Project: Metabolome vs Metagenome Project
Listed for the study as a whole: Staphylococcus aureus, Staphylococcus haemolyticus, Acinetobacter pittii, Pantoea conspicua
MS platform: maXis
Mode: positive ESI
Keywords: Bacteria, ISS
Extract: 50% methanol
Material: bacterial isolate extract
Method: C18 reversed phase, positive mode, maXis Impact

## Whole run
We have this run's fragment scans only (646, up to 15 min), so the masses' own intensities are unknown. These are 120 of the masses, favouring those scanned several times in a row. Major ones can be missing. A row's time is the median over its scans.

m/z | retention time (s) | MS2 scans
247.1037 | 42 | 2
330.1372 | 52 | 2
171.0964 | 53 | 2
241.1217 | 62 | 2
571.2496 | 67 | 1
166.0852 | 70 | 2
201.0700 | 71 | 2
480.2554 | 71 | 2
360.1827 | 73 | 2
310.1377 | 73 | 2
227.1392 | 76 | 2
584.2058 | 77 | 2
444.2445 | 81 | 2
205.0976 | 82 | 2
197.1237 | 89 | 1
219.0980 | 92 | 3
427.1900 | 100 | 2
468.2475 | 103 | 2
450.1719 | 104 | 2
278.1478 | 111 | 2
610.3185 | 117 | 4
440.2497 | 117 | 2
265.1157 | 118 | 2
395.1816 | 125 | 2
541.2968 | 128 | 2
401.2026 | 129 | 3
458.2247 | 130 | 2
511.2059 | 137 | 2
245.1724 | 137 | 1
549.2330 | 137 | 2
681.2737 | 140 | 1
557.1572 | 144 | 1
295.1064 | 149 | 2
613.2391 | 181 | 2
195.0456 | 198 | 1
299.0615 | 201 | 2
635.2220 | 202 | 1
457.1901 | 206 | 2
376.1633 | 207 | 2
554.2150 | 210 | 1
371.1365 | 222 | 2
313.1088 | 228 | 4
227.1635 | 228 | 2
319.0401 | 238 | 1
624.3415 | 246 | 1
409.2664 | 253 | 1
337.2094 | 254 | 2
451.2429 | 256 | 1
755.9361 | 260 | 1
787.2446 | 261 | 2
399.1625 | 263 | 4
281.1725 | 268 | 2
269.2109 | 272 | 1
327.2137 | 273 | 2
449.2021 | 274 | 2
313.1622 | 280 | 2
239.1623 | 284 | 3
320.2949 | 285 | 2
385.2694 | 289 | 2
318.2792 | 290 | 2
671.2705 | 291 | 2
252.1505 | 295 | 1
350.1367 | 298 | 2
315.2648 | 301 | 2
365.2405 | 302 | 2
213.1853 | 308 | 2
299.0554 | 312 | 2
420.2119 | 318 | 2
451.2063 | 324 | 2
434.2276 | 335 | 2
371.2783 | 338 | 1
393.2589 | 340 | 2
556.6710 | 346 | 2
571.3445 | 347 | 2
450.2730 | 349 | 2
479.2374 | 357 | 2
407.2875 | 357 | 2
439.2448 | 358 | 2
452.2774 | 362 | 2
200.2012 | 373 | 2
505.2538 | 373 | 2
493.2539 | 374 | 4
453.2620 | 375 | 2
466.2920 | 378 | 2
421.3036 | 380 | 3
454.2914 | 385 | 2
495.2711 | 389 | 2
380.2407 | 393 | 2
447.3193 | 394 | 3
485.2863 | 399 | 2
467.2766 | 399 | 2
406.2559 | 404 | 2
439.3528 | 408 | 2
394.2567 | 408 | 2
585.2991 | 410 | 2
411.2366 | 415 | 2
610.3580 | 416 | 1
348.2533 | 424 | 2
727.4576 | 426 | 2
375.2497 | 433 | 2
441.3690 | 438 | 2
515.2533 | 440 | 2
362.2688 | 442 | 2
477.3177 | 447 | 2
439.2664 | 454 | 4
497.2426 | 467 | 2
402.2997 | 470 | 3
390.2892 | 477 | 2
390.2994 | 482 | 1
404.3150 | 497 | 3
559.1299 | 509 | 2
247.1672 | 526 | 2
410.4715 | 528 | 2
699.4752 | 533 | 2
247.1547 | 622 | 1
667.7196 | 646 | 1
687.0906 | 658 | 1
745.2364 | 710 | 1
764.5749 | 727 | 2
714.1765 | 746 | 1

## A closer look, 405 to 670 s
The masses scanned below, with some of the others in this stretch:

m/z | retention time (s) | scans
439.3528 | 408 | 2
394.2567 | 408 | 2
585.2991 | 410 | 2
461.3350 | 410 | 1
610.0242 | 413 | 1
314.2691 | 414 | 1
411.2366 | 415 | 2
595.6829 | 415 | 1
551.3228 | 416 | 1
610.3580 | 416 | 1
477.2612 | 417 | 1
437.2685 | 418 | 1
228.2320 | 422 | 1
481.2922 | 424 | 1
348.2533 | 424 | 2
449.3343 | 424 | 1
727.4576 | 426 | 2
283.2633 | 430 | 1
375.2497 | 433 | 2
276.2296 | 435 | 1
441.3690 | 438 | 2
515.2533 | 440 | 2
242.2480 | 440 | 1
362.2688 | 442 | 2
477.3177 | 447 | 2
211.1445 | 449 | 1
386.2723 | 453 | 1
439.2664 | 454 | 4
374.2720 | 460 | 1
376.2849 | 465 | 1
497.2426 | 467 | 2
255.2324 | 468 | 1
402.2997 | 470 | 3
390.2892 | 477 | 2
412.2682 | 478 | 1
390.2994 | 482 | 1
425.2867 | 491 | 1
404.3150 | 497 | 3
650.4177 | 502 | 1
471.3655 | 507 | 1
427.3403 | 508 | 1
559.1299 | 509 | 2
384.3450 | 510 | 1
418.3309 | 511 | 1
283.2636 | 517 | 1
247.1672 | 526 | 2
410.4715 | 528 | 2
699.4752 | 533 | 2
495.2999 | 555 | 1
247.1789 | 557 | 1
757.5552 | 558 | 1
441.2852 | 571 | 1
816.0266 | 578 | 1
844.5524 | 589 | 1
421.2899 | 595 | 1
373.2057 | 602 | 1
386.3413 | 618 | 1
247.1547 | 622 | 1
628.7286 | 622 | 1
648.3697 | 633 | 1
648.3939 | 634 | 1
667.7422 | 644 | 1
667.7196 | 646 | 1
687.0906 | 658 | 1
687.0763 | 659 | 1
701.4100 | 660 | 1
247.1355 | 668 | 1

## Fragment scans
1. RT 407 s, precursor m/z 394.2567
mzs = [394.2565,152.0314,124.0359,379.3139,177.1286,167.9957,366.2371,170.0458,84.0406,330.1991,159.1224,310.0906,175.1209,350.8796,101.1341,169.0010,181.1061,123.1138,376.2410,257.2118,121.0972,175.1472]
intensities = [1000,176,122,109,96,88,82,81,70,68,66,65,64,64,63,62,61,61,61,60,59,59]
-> Composition C20H37NNaO5+; not identified further. This ion alone may not settle the call.

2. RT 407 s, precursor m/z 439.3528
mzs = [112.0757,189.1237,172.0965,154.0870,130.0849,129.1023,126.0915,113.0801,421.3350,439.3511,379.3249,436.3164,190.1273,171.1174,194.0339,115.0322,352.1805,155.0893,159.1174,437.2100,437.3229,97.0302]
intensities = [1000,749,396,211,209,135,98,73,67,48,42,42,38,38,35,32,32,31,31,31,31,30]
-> C25H47N2O4+; most likely C25H46N2O4 as [M+H]+. No structure assigned. (p = 0.82).
Assigned peaks: m/z 112.0757 C6H10NO+ | m/z 126.0915 C7H12NO+ | m/z 129.1023 C6H13N2O+ | m/z 154.0870 C8H12NO2+ | m/z 172.0965 C8H14NO3+ | m/z 189.1237 C8H17N2O3+ | m/z 439.3511 C25H47N2O4+ (precursor)

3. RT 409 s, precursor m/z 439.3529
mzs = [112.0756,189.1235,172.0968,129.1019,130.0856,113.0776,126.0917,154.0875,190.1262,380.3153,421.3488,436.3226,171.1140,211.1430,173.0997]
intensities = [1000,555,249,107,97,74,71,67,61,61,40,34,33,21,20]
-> C25H47N2O4+; most likely C25H46N2O4 as [M+H]+. No structure assigned. (p = 0.82).
Assigned peaks: m/z 112.0756 C6H10NO+ | m/z 126.0917 C7H12NO+ | m/z 129.1019 C6H13N2O+ | m/z 130.0856 C6H12NO2+ | m/z 172.0968 C8H14NO3+ | m/z 189.1235 C8H17N2O3+ | m/z 380.3153 C23H42NO3+ loss of C2H5NO

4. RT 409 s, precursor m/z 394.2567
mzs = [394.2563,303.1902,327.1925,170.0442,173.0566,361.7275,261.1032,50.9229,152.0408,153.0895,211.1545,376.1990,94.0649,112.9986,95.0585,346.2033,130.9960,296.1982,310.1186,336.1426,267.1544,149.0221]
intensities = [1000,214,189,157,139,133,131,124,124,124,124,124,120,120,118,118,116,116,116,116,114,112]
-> Composition C20H37NNaO5+; not identified further. This ion alone may not settle the call.

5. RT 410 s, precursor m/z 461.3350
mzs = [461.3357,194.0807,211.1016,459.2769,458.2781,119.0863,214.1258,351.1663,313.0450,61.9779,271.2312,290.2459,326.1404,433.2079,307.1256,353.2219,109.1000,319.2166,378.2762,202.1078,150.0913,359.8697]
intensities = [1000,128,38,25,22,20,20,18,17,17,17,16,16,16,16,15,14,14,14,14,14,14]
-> Appears at about the same time as scan 2, and together they fit one molecule, C25H46N2O4, as [M+H]+ there and [M+Na]+ here. The ion is then C25H46N2NaO4+.

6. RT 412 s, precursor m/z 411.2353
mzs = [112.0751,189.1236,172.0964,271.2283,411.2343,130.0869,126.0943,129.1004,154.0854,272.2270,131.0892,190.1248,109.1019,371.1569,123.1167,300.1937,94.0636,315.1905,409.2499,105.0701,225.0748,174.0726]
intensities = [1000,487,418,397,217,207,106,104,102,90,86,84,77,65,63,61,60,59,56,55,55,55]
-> Low-mass fragments fit 130.0869 C6H12NO2+, 123.1167 C9H15+, 109.1019 C8H13+, 105.0701 C8H9+. No formula scored well. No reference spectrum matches.

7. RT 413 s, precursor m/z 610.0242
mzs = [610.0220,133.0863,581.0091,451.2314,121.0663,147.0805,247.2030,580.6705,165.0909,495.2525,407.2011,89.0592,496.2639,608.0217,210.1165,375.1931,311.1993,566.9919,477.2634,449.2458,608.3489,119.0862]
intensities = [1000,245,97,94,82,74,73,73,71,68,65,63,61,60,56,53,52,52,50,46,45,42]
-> Low-mass fragments fit 133.0863 C6H13O3+, 119.0862 C9H11+, 89.0592 C4H9O2+. No formula scored well. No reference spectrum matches.

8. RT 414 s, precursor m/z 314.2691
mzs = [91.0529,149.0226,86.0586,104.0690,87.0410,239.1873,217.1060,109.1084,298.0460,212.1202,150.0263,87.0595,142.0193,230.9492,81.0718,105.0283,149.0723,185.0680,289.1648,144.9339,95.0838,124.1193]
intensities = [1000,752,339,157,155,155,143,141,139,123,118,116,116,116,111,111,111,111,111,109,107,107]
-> Tentative composition C18H36NO3+.

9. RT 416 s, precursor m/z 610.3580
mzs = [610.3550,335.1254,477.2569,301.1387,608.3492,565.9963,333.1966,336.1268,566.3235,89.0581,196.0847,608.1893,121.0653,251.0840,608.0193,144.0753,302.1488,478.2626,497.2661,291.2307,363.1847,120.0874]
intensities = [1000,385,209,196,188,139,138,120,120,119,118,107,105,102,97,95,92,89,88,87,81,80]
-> Low-mass fragments fit 121.0653 C8H9O+. No formula scored well. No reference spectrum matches.

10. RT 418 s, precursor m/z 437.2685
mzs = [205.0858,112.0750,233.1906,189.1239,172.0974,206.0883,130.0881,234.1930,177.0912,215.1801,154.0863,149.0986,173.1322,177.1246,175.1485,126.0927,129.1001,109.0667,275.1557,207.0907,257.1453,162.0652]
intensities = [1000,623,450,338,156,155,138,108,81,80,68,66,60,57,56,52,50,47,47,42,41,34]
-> Tentative composition C28H37O4+. A better scan would help confirm this. Much of the strong signal is not assigned to this ion.

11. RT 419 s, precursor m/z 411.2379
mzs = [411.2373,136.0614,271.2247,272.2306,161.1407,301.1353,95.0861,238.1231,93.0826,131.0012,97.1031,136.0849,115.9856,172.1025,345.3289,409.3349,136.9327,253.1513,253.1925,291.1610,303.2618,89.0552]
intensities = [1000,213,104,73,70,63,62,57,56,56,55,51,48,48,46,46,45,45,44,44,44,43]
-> Low-mass fragments fit 95.0861 C7H11+. No formula scored well. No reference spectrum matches.

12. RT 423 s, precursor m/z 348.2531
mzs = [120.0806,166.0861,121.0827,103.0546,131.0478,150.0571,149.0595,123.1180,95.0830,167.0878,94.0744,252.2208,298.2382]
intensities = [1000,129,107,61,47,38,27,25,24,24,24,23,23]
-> Composition C21H34NO3+; not identified further. A better scan would help confirm this. (p = 0.92).
Assigned peaks: m/z 103.0546 C8H7+ | m/z 120.0806 C8H10N+ | m/z 166.0861 C9H12NO2+

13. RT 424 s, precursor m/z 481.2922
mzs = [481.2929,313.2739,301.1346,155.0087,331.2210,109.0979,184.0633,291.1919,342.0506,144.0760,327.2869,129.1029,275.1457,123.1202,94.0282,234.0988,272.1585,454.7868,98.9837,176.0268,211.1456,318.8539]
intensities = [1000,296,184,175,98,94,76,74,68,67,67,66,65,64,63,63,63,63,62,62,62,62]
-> Low-mass fragments fit 144.0760 C5H10N3O2+, 129.1029 C6H13N2O+. No formula scored well. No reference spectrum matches.

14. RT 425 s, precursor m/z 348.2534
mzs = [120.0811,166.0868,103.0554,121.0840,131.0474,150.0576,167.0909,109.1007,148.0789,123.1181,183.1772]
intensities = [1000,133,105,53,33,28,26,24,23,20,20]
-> Composition C21H34NO3+; not identified further. A better scan would help confirm this. (p = 0.95).
Assigned peaks: m/z 120.0811 C8H10N+ | m/z 166.0868 C9H12NO2+

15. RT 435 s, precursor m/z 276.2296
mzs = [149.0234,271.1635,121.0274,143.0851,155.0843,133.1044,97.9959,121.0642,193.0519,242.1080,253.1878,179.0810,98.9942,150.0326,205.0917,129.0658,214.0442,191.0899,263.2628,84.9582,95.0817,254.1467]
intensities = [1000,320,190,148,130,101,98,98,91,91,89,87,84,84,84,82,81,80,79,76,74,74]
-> No formula scored well. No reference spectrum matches.

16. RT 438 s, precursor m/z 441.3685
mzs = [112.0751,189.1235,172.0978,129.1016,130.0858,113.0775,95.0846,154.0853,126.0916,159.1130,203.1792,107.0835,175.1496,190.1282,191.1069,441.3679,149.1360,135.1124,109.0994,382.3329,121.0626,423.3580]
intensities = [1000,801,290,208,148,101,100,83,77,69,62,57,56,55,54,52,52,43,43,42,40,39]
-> C25H49N2O4+; most likely C25H48N2O4 as [M+H]+. No structure assigned. (p = 0.87).
Assigned peaks: m/z 95.0846 C7H11+ | m/z 112.0751 C6H10NO+ | m/z 126.0916 C7H12NO+ | m/z 129.1016 C6H13N2O+ | m/z 130.0858 C6H12NO2+ | m/z 135.1124 C5H15N2O2+ | m/z 154.0853 C8H12NO2+ | m/z 159.1130 C7H15N2O2+ | m/z 189.1235 C8H17N2O3+ | m/z 191.1069 C12H15O2+ | m/z 203.1792 C15H23+ | m/z 382.3329 C23H44NO3+ loss of C2H5NO | m/z 441.3679 C25H49N2O4+ (precursor)

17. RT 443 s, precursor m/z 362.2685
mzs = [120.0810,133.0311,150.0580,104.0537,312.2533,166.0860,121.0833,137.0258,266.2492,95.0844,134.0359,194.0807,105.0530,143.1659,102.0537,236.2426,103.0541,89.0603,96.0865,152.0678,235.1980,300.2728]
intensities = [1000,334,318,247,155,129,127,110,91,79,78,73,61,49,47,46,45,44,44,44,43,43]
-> C22H36NO3+; most likely C22H35NO3 as [M+H]+. No structure assigned. (p = 0.92). Class: Carboxylic acids and derivatives.
Chance of each structure for C22H35NO3 [M+H]+: 3-phenyl-2-(tridecanoylamino)propanoic acid, CCCCCCCCCCCCC(=O)NC(Cc1ccccc1)C(=O)O (in silico): 0.07 | none of these: 0.93
Assigned peaks: m/z 103.0541 C8H7+ | m/z 120.0810 C8H10N+ | m/z 166.0860 C9H12NO2+ | m/z 194.0807 C10H12NO3+ | m/z 312.2533 C18H34NO3+ loss of C4H2

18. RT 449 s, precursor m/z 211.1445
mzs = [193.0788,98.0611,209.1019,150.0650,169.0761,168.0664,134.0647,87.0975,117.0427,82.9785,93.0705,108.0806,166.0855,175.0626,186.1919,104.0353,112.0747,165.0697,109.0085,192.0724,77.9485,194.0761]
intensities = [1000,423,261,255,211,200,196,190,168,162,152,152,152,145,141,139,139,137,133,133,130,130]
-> Tentative composition C11H19N2O2+. Much of the strong signal is not assigned to this ion.

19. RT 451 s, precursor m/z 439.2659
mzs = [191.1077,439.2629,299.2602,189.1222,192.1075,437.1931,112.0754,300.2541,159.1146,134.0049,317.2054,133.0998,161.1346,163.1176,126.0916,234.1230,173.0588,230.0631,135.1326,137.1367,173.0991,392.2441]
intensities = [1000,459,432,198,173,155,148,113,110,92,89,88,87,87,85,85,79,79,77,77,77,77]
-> Low-mass fragments fit 126.0916 C7H12NO+. No formula scored well. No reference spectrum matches.

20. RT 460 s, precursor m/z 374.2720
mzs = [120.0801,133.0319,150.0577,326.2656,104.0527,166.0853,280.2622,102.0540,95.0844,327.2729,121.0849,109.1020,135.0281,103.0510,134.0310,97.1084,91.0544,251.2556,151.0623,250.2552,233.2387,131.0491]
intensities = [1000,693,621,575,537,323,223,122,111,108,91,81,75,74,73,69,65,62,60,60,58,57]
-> C20H40NO3S+; most likely C20H39NO3S as [M+H]+. No structure assigned. (p = 0.94). Class: Carboxylic acids and derivatives.
Assigned peaks: m/z 91.0544 C7H7+ | m/z 95.0844 C7H11+ | m/z 102.0540 C4H8NO2+ | m/z 104.0527 C4H10NS+ | m/z 109.1020 C8H13+ | m/z 120.0801 C8H10N+ | m/z 131.0491 C9H7O+ | m/z 133.0319 C5H9O2S+ | m/z 150.0577 C5H12NO2S+ | m/z 166.0853 C9H12NO2+ | m/z 280.2622 C18H34NO+ loss of C2H6O2S

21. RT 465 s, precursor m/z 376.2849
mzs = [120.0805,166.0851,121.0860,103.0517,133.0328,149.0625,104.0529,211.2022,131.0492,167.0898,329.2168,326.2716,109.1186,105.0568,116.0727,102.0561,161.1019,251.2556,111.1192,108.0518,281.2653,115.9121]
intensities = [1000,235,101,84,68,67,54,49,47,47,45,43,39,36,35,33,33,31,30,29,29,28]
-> C23H38NO3+; most likely C23H37NO3 as [M+H]+. No structure assigned. (p = 0.94). Class: Carboxylic acids and derivatives.
Chance of each structure for C23H37NO3 [M+H]+: N-Tetradecanoylphenylalanine, CCCCCCCCCCCCCC(=O)NC(Cc1ccccc1)C(=O)O: 0.33 | none of these: 0.67
Assigned peaks: m/z 120.0805 C8H10N+ | m/z 131.0492 C9H7O+ | m/z 166.0851 C9H12NO2+

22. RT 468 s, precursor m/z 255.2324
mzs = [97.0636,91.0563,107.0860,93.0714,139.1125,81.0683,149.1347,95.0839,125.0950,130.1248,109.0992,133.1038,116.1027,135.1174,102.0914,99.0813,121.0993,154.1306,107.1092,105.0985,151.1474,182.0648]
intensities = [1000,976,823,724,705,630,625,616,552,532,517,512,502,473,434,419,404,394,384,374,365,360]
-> Tentative composition C16H31O2+. Much of the strong signal is not assigned to this ion.

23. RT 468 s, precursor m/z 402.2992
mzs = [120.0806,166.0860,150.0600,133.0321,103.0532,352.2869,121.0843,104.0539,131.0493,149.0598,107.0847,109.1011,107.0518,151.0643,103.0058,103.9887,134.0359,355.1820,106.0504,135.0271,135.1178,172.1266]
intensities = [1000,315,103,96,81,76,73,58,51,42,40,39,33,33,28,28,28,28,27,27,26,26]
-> C25H40NO3+; most likely C25H39NO3 as [M+H]+. No structure assigned. (p = 0.94). Class: Carboxylic acids and derivatives.
Assigned peaks: m/z 103.0532 C8H7+ | m/z 120.0806 C8H10N+ | m/z 131.0493 C9H7O+ | m/z 149.0598 C9H9O2+ | m/z 166.0860 C9H12NO2+

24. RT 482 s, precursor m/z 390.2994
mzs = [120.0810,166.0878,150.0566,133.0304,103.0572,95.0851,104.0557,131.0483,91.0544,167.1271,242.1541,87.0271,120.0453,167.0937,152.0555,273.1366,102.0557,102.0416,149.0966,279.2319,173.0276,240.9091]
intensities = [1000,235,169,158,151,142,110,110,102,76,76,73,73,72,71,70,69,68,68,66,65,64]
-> C24H40NO3+; most likely C24H39NO3 as [M+H]+. No structure assigned. (p = 0.84).
Chance of each structure for C24H39NO3 [M+H]+: Phe-C15:0, CCCCCCCCCCCCCCC(=O)NC(Cc1ccccc1)C(=O)O: 0.18 | methyl 3-phenyl-2-(tetradecanoylamino)propanoate, CCCCCCCCCCCCCC(=O)NC(Cc1ccccc1)C(=O)OC: 0.04 | none of these: 0.78
Assigned peaks: m/z 91.0544 C7H7+ | m/z 95.0851 C7H11+ | m/z 102.0557 C4H8NO2+ | m/z 120.0810 C8H10N+ | m/z 131.0483 C9H7O+ | m/z 149.0966 C10H13O+ | m/z 279.2319 C18H31O2+

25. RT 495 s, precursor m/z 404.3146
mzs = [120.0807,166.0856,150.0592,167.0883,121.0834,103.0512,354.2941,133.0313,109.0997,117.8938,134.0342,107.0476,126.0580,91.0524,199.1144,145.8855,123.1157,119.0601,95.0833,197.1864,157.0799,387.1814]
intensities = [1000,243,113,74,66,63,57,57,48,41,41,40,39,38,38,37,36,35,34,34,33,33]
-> Tentatively Phe-C16:0, CCCCCCCCCCCCCCCC(=O)NC(Cc1ccccc1)C(=O)O or a related isomer (C25H41NO3, [M+H]+). (p = 0.52). Class: Carboxylic acids and derivatives.
Assigned peaks: m/z 120.0807 C8H10N+ | m/z 166.0856 C9H12NO2+

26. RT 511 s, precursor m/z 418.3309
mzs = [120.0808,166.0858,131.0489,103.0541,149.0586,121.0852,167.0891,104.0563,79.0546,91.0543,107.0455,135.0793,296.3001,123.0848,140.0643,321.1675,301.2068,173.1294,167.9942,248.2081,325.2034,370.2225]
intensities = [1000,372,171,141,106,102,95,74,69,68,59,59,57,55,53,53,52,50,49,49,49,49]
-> C26H44NO3+; most likely C26H43NO3 as [M+H]+. No structure assigned. (p = 0.95). Class: Carboxylic acids and derivatives.
Assigned peaks: m/z 79.0546 C6H7+ | m/z 91.0543 C7H7+ | m/z 103.0541 C8H7+ | m/z 120.0808 C8H10N+ | m/z 131.0489 C9H7O+ | m/z 135.0793 C9H11O+ | m/z 149.0586 C9H9O2+ | m/z 166.0858 C9H12NO2+

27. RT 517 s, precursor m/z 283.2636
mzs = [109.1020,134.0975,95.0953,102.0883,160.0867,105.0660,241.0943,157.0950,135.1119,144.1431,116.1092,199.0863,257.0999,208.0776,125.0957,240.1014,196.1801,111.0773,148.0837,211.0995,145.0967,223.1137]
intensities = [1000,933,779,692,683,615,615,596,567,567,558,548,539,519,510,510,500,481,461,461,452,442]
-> Tentative composition C18H35O2+. Much of the strong signal is not assigned to this ion.

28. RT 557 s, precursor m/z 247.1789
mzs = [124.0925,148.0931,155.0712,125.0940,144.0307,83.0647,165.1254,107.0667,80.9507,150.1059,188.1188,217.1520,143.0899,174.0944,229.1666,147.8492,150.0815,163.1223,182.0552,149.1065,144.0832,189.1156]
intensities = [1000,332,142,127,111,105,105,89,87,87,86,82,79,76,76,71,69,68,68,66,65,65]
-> The ion at 124.0925 would be the monomer if this is a proton-bound dimer. Low-mass fragments fit 163.1223 C10H15N2+, 149.1065 C9H13N2+. No formula scored well. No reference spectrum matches.

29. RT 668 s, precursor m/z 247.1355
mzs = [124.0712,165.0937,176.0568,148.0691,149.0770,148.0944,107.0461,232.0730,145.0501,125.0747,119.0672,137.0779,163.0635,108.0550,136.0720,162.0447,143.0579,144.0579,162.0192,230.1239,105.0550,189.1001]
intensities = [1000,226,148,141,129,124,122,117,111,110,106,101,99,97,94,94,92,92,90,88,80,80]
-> The ion at 124.0712 would be the monomer if this is a proton-bound dimer. Low-mass fragments fit 105.0550 C4H9O3+. No formula scored well. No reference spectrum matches.

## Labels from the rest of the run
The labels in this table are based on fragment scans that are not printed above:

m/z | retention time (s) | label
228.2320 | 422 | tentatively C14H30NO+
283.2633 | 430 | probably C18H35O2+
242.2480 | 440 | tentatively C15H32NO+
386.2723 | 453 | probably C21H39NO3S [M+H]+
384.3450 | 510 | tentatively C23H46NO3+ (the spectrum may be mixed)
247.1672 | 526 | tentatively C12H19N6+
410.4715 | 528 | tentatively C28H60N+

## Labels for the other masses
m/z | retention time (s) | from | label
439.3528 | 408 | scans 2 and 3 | probably C25H46N2O4 [M+H]+
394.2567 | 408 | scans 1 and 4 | probably C20H37NNaO5+
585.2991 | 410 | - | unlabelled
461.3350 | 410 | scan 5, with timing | probably [M+Na]+ of the molecule that gives 439.3528 (C25H46N2O4)
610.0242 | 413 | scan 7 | unlabelled
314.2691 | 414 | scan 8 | tentatively C18H36NO3+
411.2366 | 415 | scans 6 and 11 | unlabelled
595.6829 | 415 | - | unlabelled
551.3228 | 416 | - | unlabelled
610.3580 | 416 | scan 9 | unlabelled
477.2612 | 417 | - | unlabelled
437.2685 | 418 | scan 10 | tentatively C28H37O4+ (the spectrum may be mixed)
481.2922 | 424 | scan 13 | unlabelled
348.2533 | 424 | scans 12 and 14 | probably C21H34NO3+
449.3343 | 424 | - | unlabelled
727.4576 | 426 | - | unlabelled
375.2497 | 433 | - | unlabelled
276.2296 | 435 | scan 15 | unlabelled
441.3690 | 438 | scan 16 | probably C25H48N2O4 [M+H]+
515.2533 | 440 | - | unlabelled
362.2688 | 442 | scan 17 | probably C22H35NO3 [M+H]+
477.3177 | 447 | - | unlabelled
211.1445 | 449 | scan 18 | tentatively C11H19N2O2+ (the spectrum may be mixed)
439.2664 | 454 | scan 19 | unlabelled
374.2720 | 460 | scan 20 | probably C20H39NO3S [M+H]+
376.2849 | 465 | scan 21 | probably C23H37NO3 [M+H]+
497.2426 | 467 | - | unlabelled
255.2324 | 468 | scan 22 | tentatively C16H31O2+ (the spectrum may be mixed)
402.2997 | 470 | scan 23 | probably C25H39NO3 [M+H]+
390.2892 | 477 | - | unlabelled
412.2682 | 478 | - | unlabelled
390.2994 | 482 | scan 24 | probably C24H39NO3 [M+H]+
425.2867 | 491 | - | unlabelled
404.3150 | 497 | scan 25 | tentatively Phe-C16:0 or an isomer, C25H41NO3 [M+H]+
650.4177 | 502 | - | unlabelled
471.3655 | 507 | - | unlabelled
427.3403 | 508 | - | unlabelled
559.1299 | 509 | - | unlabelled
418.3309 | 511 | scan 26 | probably C26H43NO3 [M+H]+
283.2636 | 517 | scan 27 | tentatively C18H35O2+ (the spectrum may be mixed)
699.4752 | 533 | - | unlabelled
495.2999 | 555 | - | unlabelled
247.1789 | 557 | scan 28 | unlabelled
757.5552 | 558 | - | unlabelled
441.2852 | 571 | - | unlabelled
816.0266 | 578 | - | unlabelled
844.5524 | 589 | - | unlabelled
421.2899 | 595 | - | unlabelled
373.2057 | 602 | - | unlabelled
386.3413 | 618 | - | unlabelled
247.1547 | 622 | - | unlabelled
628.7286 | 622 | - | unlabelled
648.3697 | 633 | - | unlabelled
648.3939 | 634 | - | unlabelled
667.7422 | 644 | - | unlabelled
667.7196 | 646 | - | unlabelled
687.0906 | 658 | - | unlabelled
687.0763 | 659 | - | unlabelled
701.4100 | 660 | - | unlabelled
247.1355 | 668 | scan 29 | unlabelled

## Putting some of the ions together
- At 408 s, 2 masses probably come from one molecule, C25H46N2O4: 439.3528 [M+H]+ and 461.3350 [M+Na]+.